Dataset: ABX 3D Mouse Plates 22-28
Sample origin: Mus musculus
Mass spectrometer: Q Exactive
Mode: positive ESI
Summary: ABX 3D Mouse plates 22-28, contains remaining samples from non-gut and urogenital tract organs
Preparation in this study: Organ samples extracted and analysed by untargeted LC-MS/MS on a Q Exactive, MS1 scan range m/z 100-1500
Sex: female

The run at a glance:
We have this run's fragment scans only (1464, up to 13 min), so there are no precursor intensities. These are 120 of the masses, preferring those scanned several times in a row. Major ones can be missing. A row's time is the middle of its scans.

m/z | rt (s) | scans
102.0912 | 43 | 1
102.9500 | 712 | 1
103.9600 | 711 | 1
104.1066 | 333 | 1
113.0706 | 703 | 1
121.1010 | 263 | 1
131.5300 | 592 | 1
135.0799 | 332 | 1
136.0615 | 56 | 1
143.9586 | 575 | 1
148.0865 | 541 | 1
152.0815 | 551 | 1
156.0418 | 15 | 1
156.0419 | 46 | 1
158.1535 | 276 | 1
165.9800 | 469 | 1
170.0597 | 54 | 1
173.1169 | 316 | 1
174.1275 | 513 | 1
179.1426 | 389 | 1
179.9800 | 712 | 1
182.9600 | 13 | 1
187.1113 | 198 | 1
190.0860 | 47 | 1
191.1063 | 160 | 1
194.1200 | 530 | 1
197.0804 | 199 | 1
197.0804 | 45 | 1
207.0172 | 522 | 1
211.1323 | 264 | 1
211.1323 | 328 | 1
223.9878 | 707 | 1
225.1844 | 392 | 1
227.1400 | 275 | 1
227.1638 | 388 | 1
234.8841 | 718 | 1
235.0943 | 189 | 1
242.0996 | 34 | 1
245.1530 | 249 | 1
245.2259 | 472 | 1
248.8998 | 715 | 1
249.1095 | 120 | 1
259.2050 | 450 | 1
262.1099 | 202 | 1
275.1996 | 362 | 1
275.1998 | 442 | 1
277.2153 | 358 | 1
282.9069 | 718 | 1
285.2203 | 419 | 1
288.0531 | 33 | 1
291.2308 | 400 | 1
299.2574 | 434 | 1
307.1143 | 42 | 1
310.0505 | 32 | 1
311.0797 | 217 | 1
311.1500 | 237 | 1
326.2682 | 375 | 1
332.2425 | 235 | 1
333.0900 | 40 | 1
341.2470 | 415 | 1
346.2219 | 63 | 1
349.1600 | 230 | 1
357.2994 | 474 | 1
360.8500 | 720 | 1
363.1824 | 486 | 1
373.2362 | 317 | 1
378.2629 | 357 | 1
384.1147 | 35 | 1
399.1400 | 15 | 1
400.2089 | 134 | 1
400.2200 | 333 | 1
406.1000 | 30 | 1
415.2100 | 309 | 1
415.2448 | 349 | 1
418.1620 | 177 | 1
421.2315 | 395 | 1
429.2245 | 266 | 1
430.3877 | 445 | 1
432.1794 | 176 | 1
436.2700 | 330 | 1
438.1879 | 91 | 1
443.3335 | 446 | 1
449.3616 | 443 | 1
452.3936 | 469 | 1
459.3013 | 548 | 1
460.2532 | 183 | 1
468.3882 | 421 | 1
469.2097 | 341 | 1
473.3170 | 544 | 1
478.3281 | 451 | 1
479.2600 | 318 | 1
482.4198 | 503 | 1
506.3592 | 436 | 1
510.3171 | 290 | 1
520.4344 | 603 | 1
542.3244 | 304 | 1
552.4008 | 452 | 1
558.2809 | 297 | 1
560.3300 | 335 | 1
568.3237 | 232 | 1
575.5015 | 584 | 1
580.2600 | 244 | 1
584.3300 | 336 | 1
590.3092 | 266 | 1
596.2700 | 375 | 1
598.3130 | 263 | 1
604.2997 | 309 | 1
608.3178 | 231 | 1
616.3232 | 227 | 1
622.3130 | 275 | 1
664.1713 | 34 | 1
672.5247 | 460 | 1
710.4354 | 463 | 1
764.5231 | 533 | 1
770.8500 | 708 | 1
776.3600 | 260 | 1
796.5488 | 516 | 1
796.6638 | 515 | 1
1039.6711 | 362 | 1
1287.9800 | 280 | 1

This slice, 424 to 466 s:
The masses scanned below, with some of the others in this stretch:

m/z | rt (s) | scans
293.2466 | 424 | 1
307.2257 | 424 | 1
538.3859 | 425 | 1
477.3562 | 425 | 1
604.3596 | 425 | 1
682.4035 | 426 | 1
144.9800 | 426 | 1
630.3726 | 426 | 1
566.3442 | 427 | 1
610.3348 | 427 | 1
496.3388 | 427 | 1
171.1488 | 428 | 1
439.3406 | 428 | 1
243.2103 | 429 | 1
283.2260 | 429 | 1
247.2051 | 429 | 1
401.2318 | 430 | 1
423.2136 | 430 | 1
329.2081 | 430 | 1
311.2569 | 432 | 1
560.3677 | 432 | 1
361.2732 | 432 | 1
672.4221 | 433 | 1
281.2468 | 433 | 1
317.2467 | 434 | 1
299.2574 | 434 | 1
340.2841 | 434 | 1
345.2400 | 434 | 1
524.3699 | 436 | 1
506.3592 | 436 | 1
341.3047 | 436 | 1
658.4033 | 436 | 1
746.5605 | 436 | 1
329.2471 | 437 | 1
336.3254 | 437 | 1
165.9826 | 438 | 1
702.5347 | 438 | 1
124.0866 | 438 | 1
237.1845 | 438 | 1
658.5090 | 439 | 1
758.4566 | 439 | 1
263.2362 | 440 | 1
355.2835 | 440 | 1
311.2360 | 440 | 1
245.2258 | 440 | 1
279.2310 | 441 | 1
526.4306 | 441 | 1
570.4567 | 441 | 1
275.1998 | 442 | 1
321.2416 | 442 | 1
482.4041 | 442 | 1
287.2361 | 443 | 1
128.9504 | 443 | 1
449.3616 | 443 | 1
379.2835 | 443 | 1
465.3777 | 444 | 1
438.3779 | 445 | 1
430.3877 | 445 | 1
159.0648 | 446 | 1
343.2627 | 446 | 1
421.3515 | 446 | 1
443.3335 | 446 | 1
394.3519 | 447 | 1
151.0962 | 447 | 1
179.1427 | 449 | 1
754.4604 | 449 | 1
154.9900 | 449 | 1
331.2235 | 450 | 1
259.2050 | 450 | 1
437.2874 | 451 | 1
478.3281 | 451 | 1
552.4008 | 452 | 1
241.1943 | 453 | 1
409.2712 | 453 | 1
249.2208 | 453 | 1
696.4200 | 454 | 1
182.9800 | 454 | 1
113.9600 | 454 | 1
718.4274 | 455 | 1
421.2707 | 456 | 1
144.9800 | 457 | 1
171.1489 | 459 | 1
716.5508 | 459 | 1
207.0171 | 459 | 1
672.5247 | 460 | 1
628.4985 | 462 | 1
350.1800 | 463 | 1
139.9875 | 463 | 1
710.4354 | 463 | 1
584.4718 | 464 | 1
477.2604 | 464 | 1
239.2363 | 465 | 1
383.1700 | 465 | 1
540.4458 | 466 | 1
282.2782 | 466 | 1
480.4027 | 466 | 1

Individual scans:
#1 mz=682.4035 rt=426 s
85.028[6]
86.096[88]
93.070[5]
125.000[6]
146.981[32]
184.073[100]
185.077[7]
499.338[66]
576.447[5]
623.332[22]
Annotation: The ion is C34H62NNaO9P+. Estimated probability 0.91.

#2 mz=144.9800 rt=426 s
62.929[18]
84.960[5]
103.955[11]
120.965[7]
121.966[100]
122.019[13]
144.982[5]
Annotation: Reads as inorganic or metal-containing ion. Estimated probability 0.80.

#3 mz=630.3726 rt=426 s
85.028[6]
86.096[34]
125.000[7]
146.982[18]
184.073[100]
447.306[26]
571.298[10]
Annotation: Ion formula probably C30H58NNaO9P+. Estimated probability 0.84. Class: Glycerophospholipids.

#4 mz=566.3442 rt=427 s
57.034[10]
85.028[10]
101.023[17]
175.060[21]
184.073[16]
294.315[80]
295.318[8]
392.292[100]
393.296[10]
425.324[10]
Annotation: Ion formula probably C27H53NO9P+. Estimated probability 0.67.

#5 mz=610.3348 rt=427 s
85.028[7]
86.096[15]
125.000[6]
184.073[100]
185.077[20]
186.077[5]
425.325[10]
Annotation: Tentatively the lipid PS 22:1;O (C28H52NO11P, [M+H]+). Estimated probability 0.70.

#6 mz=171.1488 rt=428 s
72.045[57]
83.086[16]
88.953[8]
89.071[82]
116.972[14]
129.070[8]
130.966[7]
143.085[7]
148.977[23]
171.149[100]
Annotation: [M+H]+ of C9H18N2O; best candidate, uncertain: 3-Cyclohexyl-1,1-dimethylurea, CN(C)C(=O)NC1CCCCC1. Estimated probability 0.57.
Possible structures for C9H18N2O [M+H]+ (probability): 3-Cyclohexyl-1,1-dimethylurea, CN(C)C(=O)NC1CCCCC1, p=0.57; not listed, p=0.43

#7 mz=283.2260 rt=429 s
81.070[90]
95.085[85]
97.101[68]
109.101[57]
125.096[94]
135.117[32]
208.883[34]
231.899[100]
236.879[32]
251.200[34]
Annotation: Mass differences fit CH4O to 251.200. The ion is C17H31O3+. Estimated probability 1.00.

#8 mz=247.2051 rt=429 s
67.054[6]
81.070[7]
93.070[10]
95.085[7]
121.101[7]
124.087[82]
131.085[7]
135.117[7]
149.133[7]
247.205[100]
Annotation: The ion is C17H27O+.

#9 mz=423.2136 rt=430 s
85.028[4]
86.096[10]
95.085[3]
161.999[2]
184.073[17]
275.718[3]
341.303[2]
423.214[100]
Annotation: Low-mass fragments fit 95.085 C7H11+, 86.096 C5H12N+, 85.028 C4H5O2+. No confident formula. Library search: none.

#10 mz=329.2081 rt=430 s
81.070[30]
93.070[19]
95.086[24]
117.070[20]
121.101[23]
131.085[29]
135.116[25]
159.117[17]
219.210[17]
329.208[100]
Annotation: Ion formula probably C19H30NaO3+. This scan alone may not settle the call. Estimated probability 0.68.
Possible structures for C19H30O3 [M+Na]+ (probability): CC12CC(O)C3C(CCC4CC(O)CCC43C)C1CCC2=O, p=0.20; 3beta,7alpha-dihydroxy-5alpha-androstan-17-one, CC12CCC3C(C(O)CC4CC(O)CCC43C)C1CCC2=O, p=0.08; not listed, p=0.72

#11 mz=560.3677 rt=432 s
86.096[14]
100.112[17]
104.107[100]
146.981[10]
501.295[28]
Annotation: Mass differences fit C3H9N to 501.295. Probably LPC 19:0, C27H56NO7P, as [M+Na]+. Estimated probability 0.87.

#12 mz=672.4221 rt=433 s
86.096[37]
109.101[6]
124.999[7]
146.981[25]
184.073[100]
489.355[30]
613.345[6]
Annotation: Ion formula probably C33H64NNaO9P+. Estimated probability 0.63. Class: Glycerophospholipids.

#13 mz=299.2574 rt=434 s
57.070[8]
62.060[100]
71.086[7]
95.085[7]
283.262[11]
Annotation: Ion formula probably C18H35O3+. This ion alone may not settle the call. Some main peaks are unassigned, so the spectrum may be mixed.

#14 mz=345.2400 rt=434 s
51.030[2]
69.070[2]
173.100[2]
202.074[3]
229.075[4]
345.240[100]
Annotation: The ion is C20H34NaO3+. This ion alone may not settle the call.

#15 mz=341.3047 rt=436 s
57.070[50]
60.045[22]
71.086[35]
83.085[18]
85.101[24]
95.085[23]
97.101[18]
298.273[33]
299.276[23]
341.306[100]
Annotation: Probably MG 18:0, C21H42O4, as [M+H-H2O]+. Estimated probability 0.77.

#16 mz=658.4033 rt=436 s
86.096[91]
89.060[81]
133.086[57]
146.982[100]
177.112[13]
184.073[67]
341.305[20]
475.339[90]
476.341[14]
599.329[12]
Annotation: Mass differences fit C3H9N to 599.329. Low-mass fragments fit 133.086 C6H13O3+, 89.060 C4H9O2+, 86.096 C5H12N+. Commonly read as 133.086 (polyethylene glycol unit), 89.060 (polyethylene glycol unit), though other structures fit. Ranked ion formulas (unconfirmed): C32H62NNaO9P+, score 0.14. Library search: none.

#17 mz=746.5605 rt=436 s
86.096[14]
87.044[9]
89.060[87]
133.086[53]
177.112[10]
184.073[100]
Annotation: Low-mass fragments fit 133.086 C6H13O3+, 89.060 C4H9O2+, 87.044 C4H7O2+, 86.096 C5H12N+. Commonly read as 133.086 (polyethylene glycol unit), 89.060 (polyethylene glycol unit), though other structures fit. No confident formula. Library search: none.

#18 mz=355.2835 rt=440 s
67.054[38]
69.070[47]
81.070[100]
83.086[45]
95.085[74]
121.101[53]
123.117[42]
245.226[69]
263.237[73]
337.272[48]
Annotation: Mass differences fit H2O to 337.272. C21H39O4+; most likely C21H38O4 as [M+H]+. No structure assigned. Estimated probability 0.97.

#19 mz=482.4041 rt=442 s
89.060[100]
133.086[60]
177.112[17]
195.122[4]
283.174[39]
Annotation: C25H56NO7+; most likely C25H52O7 as [M+NH4]+. No structure assigned. Estimated probability 0.89.
Possible structures for C25H52O7 [M+NH4]+ (probability): CCCCCCCCCCCCCOCCOCCOCCOCCOCCOCCO, p=0.27; CCCCCCCCCCCC(C)OCCOCCOCCOCCOCCOCCO (in silico), p=0.08; not listed, p=0.65

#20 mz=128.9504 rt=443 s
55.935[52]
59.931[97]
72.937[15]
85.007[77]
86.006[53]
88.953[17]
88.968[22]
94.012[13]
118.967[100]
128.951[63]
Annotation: Reads as inorganic or metal-containing ion. Estimated probability 0.80.

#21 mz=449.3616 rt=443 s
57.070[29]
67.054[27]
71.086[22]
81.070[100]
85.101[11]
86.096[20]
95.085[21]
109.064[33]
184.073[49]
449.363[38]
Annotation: Low-mass fragments fit 109.064 C7H9O+, 81.070 C6H9+, 71.086 C5H11+, 67.054 C5H7+, 57.070 C4H9+. No confident formula. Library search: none.

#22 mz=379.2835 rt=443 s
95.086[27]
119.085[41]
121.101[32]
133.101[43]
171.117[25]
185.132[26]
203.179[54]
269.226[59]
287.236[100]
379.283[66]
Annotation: C23H39O4+; most likely C23H38O4 as [M+H]+. No structure assigned. Estimated probability 0.99. Class: Glycerolipids.

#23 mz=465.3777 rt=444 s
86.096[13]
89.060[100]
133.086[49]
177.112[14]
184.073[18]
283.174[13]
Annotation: Comes out with scan 19, and the two masses fit one molecule, C25H52O7, as [M+NH4]+ there and [M+H]+ here. From this scan alone: Low-mass fragments fit 133.086 C6H13O3+, 89.060 C4H9O2+, 86.096 C5H12N+. Commonly read as 133.086 (polyethylene glycol unit), 89.060 (polyethylene glycol unit), though other structures fit. No confident formula. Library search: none.

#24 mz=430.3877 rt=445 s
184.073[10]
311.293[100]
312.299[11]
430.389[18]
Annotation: Tentatively bis(2-hydroxyethyl)-methyl-(2-octadecanoyloxyethyl)azanium, CCCCCCCCCCCCCCCCCC(=O)OCC[N+](C)(CCO)CCO or a related isomer (C25H52NO4, [M]+). Estimated probability 0.60.

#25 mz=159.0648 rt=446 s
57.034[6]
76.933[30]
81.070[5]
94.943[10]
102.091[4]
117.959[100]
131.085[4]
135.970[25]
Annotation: Reads as inorganic or metal-containing ion. Estimated probability 0.80.

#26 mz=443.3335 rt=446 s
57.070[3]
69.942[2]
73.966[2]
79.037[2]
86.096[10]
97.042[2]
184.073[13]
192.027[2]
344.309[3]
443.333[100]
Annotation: Low-mass fragments fit 86.096 C5H12N+, 57.070 C4H9+. No confident formula. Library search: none.

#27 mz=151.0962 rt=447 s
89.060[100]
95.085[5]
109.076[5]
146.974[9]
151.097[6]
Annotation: [M+H]+ of C6H14O4, probably Triethylene glycol, OCCOCCOCCO. Estimated probability 0.80. Class: Organooxygen compounds.
Possible structures for C6H14O4 [M+H]+ (probability): Triethylene glycol, OCCOCCOCCO, p=0.80; not listed, p=0.20

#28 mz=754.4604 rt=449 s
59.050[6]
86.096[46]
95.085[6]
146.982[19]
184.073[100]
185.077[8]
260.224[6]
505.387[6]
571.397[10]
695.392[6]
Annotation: Ion formula probably C38H70NNaO10P+. Estimated probability 0.42.

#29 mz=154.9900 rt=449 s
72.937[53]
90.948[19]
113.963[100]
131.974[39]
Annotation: Reads as inorganic or metal-containing ion. Estimated probability 0.80.

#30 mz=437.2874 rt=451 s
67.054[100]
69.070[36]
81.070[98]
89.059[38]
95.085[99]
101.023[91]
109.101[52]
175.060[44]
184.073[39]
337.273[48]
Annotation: Low-mass fragments fit 109.101 C8H13+, 101.023 C4H5O3+, 95.085 C7H11+, 81.070 C6H9+, 67.054 C5H7+. No confident formula. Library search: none.

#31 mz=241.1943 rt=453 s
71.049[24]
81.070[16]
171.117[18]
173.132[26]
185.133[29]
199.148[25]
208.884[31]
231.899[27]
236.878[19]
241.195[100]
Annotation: Mass differences fit C3H6 to 199.148, C4H8 to 185.133, C5H8 to 173.132. The ion is C18H25+. Estimated probability 0.99.

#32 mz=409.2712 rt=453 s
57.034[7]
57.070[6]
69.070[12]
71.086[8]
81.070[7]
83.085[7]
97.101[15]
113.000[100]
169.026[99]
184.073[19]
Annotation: C20H42O6P+; most likely C20H41O6P as [M+H]+. No structure assigned. Estimated probability 0.90.
Possible structures for C20H41O6P [M+H]+ (probability): CCCCCCCCCCCCCCCC1OCC(COP(=O)(O)OC)O1 (in silico), p=0.19; not listed, p=0.81

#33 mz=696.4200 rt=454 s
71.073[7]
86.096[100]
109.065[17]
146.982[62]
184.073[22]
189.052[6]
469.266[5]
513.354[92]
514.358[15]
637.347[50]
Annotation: Mass differences fit C3H9N to 637.347. Ion formula probably C35H64NNaO9P+.

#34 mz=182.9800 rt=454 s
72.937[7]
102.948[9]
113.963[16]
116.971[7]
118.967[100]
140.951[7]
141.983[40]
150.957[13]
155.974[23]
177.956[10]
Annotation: Reads as inorganic or metal-containing ion. Estimated probability 0.80.

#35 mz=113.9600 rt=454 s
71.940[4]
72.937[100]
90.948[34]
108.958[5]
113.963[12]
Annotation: Reads as inorganic or metal-containing ion. Estimated probability 0.80.

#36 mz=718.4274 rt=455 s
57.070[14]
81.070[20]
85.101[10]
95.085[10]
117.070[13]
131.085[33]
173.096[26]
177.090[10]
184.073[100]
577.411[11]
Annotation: Mass differences fit C2H8NO4P to 577.411. Ion formula probably C36H65NO11P+. Estimated probability 0.89.

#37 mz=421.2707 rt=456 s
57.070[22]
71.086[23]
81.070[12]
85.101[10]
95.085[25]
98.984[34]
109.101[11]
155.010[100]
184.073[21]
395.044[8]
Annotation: Ion formula probably C21H42O6P+. Estimated probability 0.74.
Possible structures for C21H41O6P [M+H]+ (probability): CPA(18:0/0:0), CCCCCCCCCCCCCCCCCC(=O)OCC1COP(=O)(O)O1, p=0.41; not listed, p=0.59

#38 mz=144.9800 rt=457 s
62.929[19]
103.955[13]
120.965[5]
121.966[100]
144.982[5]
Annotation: Reads as inorganic or metal-containing ion. Estimated probability 0.80.

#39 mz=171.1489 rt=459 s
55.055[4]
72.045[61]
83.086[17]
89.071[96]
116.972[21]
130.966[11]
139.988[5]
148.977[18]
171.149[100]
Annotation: [M+H]+ of C9H18N2O; best candidate, uncertain: 3-Cyclohexyl-1,1-dimethylurea, CN(C)C(=O)NC1CCCCC1. Estimated probability 0.58.
Possible structures for C9H18N2O [M+H]+ (probability): 3-Cyclohexyl-1,1-dimethylurea, CN(C)C(=O)NC1CCCCC1, p=0.58; not listed, p=0.42

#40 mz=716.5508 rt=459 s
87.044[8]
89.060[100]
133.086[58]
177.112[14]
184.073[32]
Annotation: Low-mass fragments fit 133.086 C6H13O3+, 89.060 C4H9O2+, 87.044 C4H7O2+. Commonly read as 133.086 (polyethylene glycol unit), 89.060 (polyethylene glycol unit), though other structures fit. No confident formula. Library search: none.

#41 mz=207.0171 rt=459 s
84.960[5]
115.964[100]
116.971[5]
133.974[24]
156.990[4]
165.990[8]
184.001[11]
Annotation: Reads as inorganic or metal-containing ion. This scan alone may not settle the call. Estimated probability 0.78.

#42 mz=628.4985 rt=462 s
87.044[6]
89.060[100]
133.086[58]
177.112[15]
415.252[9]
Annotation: Tentatively CCCCCCCCCCCCCCOCCOCCOCCOCCOCCOCCOCCOCCOCCO or a related isomer (C32H66O10, [M+NH4]+). Estimated probability 0.66. Class: Organooxygen compounds.

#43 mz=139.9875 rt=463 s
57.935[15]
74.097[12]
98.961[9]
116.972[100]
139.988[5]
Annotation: Reads as inorganic or metal-containing ion. This scan alone may not settle the call. Estimated probability 0.78.

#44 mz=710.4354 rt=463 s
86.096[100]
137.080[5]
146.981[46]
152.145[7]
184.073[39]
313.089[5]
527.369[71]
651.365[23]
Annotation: Mass differences fit C3H9N to 651.365. Tentatively the lipid PC 28:3;O (C36H66NO9P, [M+Na]+). This scan alone may not settle the call. Estimated probability 0.74.

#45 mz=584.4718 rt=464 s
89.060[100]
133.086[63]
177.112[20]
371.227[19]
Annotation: Tentatively CCCCCCCCCCCCCCOCCOCCOCCOCCOCCOCCOCCOCCO or a related isomer (C30H62O9, [M+NH4]+). Estimated probability 0.60. Class: Organooxygen compounds.

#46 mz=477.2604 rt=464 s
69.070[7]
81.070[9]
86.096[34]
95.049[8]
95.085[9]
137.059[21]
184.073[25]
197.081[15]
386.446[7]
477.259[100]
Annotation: Low-mass fragments fit 95.085 C7H11+, 86.096 C5H12N+, 81.070 C6H9+, 69.070 C5H9+. No confident formula. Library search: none.

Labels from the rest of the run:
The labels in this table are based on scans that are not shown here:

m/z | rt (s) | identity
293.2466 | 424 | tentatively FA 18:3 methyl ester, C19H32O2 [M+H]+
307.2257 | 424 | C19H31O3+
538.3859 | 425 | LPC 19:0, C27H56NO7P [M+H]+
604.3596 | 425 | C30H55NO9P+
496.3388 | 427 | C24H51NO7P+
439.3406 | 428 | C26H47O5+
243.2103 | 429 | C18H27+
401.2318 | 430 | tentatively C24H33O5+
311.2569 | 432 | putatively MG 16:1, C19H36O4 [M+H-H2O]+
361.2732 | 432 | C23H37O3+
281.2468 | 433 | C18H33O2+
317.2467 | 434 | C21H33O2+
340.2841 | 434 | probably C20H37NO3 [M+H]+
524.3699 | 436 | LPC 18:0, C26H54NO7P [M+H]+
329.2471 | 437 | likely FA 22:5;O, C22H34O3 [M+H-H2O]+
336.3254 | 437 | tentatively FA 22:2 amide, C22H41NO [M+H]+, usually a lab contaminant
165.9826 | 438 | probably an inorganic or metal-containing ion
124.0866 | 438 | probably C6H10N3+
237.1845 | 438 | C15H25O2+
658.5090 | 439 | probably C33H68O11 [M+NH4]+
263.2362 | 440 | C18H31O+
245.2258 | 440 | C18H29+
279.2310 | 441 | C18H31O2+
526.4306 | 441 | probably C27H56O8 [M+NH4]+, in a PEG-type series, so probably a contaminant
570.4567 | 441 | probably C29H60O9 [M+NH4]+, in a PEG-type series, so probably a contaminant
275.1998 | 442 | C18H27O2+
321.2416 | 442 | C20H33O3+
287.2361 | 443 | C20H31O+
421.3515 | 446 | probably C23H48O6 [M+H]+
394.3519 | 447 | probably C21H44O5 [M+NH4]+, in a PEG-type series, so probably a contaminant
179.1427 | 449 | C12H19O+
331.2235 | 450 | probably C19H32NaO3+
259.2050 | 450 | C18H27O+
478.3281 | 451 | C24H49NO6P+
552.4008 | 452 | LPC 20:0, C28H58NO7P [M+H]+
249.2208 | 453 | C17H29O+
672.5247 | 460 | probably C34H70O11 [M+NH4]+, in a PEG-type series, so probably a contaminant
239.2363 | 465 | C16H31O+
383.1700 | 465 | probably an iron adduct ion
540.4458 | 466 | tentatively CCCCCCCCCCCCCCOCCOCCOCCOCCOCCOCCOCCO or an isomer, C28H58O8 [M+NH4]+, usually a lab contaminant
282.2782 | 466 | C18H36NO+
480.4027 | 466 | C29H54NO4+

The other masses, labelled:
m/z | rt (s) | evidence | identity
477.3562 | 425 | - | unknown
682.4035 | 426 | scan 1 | C34H62NNaO9P+
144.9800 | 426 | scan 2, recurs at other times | probably an inorganic or metal-containing ion (perhaps background, or a peak's tail)
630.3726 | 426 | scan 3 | tentatively C30H58NNaO9P+
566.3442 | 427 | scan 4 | tentatively C27H53NO9P+
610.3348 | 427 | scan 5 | tentatively PS 22:1;O, C28H52NO11P [M+H]+
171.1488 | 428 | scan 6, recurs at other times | tentatively 3-Cyclohexyl-1,1-dimethylurea, C9H18N2O [M+H]+ (perhaps background, or a peak's tail)
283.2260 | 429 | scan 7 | C17H31O3+
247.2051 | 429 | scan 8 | probably C17H27O+
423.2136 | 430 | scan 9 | unknown
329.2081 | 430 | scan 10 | tentatively C19H30NaO3+
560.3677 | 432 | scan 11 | likely LPC 19:0, C27H56NO7P [M+Na]+
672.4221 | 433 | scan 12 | tentatively C33H64NNaO9P+
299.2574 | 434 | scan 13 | tentatively C18H35O3+ (the spectrum may be mixed)
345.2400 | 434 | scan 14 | probably C20H34NaO3+
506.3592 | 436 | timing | probably [M+H-H2O]+ of the molecule that gives 524.3699 (LPC 18:0)
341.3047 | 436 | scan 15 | likely MG 18:0, C21H42O4 [M+H-H2O]+
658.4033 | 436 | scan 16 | unknown
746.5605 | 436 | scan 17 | unknown
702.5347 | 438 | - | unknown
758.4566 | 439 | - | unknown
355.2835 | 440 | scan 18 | probably C21H38O4 [M+H]+
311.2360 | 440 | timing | probably [M+H-2H2O]+ of the molecule that gives 329.2471 (likely FA 22:5;O)
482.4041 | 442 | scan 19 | probably C25H52O7 [M+NH4]+, in a PEG-type series, so probably a contaminant
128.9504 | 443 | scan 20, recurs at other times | probably an inorganic or metal-containing ion (perhaps background, or a peak's tail)
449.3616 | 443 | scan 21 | unknown
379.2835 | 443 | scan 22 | probably C23H38O4 [M+H]+
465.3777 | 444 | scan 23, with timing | probably [M+H]+ of the molecule that gives 482.4041 (C25H52O7), in a PEG-type series, so probably a contaminant
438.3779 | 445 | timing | probably [M+NH4]+ of the molecule that gives 421.3515 (C23H48O6)
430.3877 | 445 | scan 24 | tentatively bis(2-hydroxyethyl)-methyl-(2-octadecanoyloxyethyl)azanium or an isomer, C25H52NO4 [M]+, usually a lab contaminant
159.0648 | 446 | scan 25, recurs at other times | probably an inorganic or metal-containing ion (perhaps background, or a peak's tail)
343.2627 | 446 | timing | probably [M+H-2H2O]+ of the molecule that gives 379.2835 (C23H38O4)
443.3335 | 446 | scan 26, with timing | probably [M+Na]+ of the molecule that gives 421.3515 (C23H48O6)
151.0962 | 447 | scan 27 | likely Triethylene glycol, C6H14O4 [M+H]+, usually a lab contaminant
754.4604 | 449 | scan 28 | tentatively C38H70NNaO10P+
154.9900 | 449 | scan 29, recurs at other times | probably an inorganic or metal-containing ion (perhaps background, or a peak's tail)
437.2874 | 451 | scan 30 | unknown
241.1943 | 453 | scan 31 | C18H25+
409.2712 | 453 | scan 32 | probably C20H41O6P [M+H]+
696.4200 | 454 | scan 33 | tentatively C35H64NNaO9P+
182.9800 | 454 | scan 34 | probably an inorganic or metal-containing ion
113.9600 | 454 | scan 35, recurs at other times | probably an inorganic or metal-containing ion (perhaps background, or a peak's tail)
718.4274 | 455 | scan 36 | tentatively C36H65NO11P+
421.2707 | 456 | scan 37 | tentatively C21H42O6P+
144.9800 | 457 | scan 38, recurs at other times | probably an inorganic or metal-containing ion (perhaps background, or a peak's tail)
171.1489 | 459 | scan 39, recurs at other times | tentatively 3-Cyclohexyl-1,1-dimethylurea, C9H18N2O [M+H]+ (perhaps background, or a peak's tail)
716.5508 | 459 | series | probably a PEG-type polymer or detergent, in a series 44.026 Da apart in neutral mass
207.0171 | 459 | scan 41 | probably an inorganic or metal-containing ion
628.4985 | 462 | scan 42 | tentatively CCCCCCCCCCCCCCOCCOCCOCCOCCOCCOCCOCCOCCOCCO or an isomer, C32H66O10 [M+NH4]+, usually a lab contaminant
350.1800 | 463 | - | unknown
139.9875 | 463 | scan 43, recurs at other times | probably an inorganic or metal-containing ion (perhaps background, or a peak's tail)
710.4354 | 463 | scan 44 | tentatively PC 28:3;O, C36H66NO9P [M+Na]+
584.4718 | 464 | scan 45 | tentatively CCCCCCCCCCCCCCOCCOCCOCCOCCOCCOCCOCCOCCO or an isomer, C30H62O9 [M+NH4]+, usually a lab contaminant
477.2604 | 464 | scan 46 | unknown

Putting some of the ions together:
- At 436 s, 2 masses probably come from one molecule, LPC 18:0 (C26H54NO7P): 524.3699 [M+H]+ and 506.3592 [M+H-H2O]+.
- At 437 s, 2 masses probably come from one molecule, likely FA 22:5;O (C22H34O3): 329.2471 [M+H-H2O]+ and 311.2360 [M+H-2H2O]+.
- At 442 s, 2 masses probably come from one molecule, C25H52O7, in a PEG-type series, so probably a contaminant: 482.4041 [M+NH4]+ and 465.3777 [M+H]+.
- At 443 s, 2 masses probably come from one molecule, C23H38O4: 379.2835 [M+H]+ and 343.2627 [M+H-2H2O]+.
- At 446 s, 3 masses probably come from one molecule, C23H48O6: 421.3515 [M+H]+, 443.3335 [M+Na]+ and 438.3779 [M+NH4]+.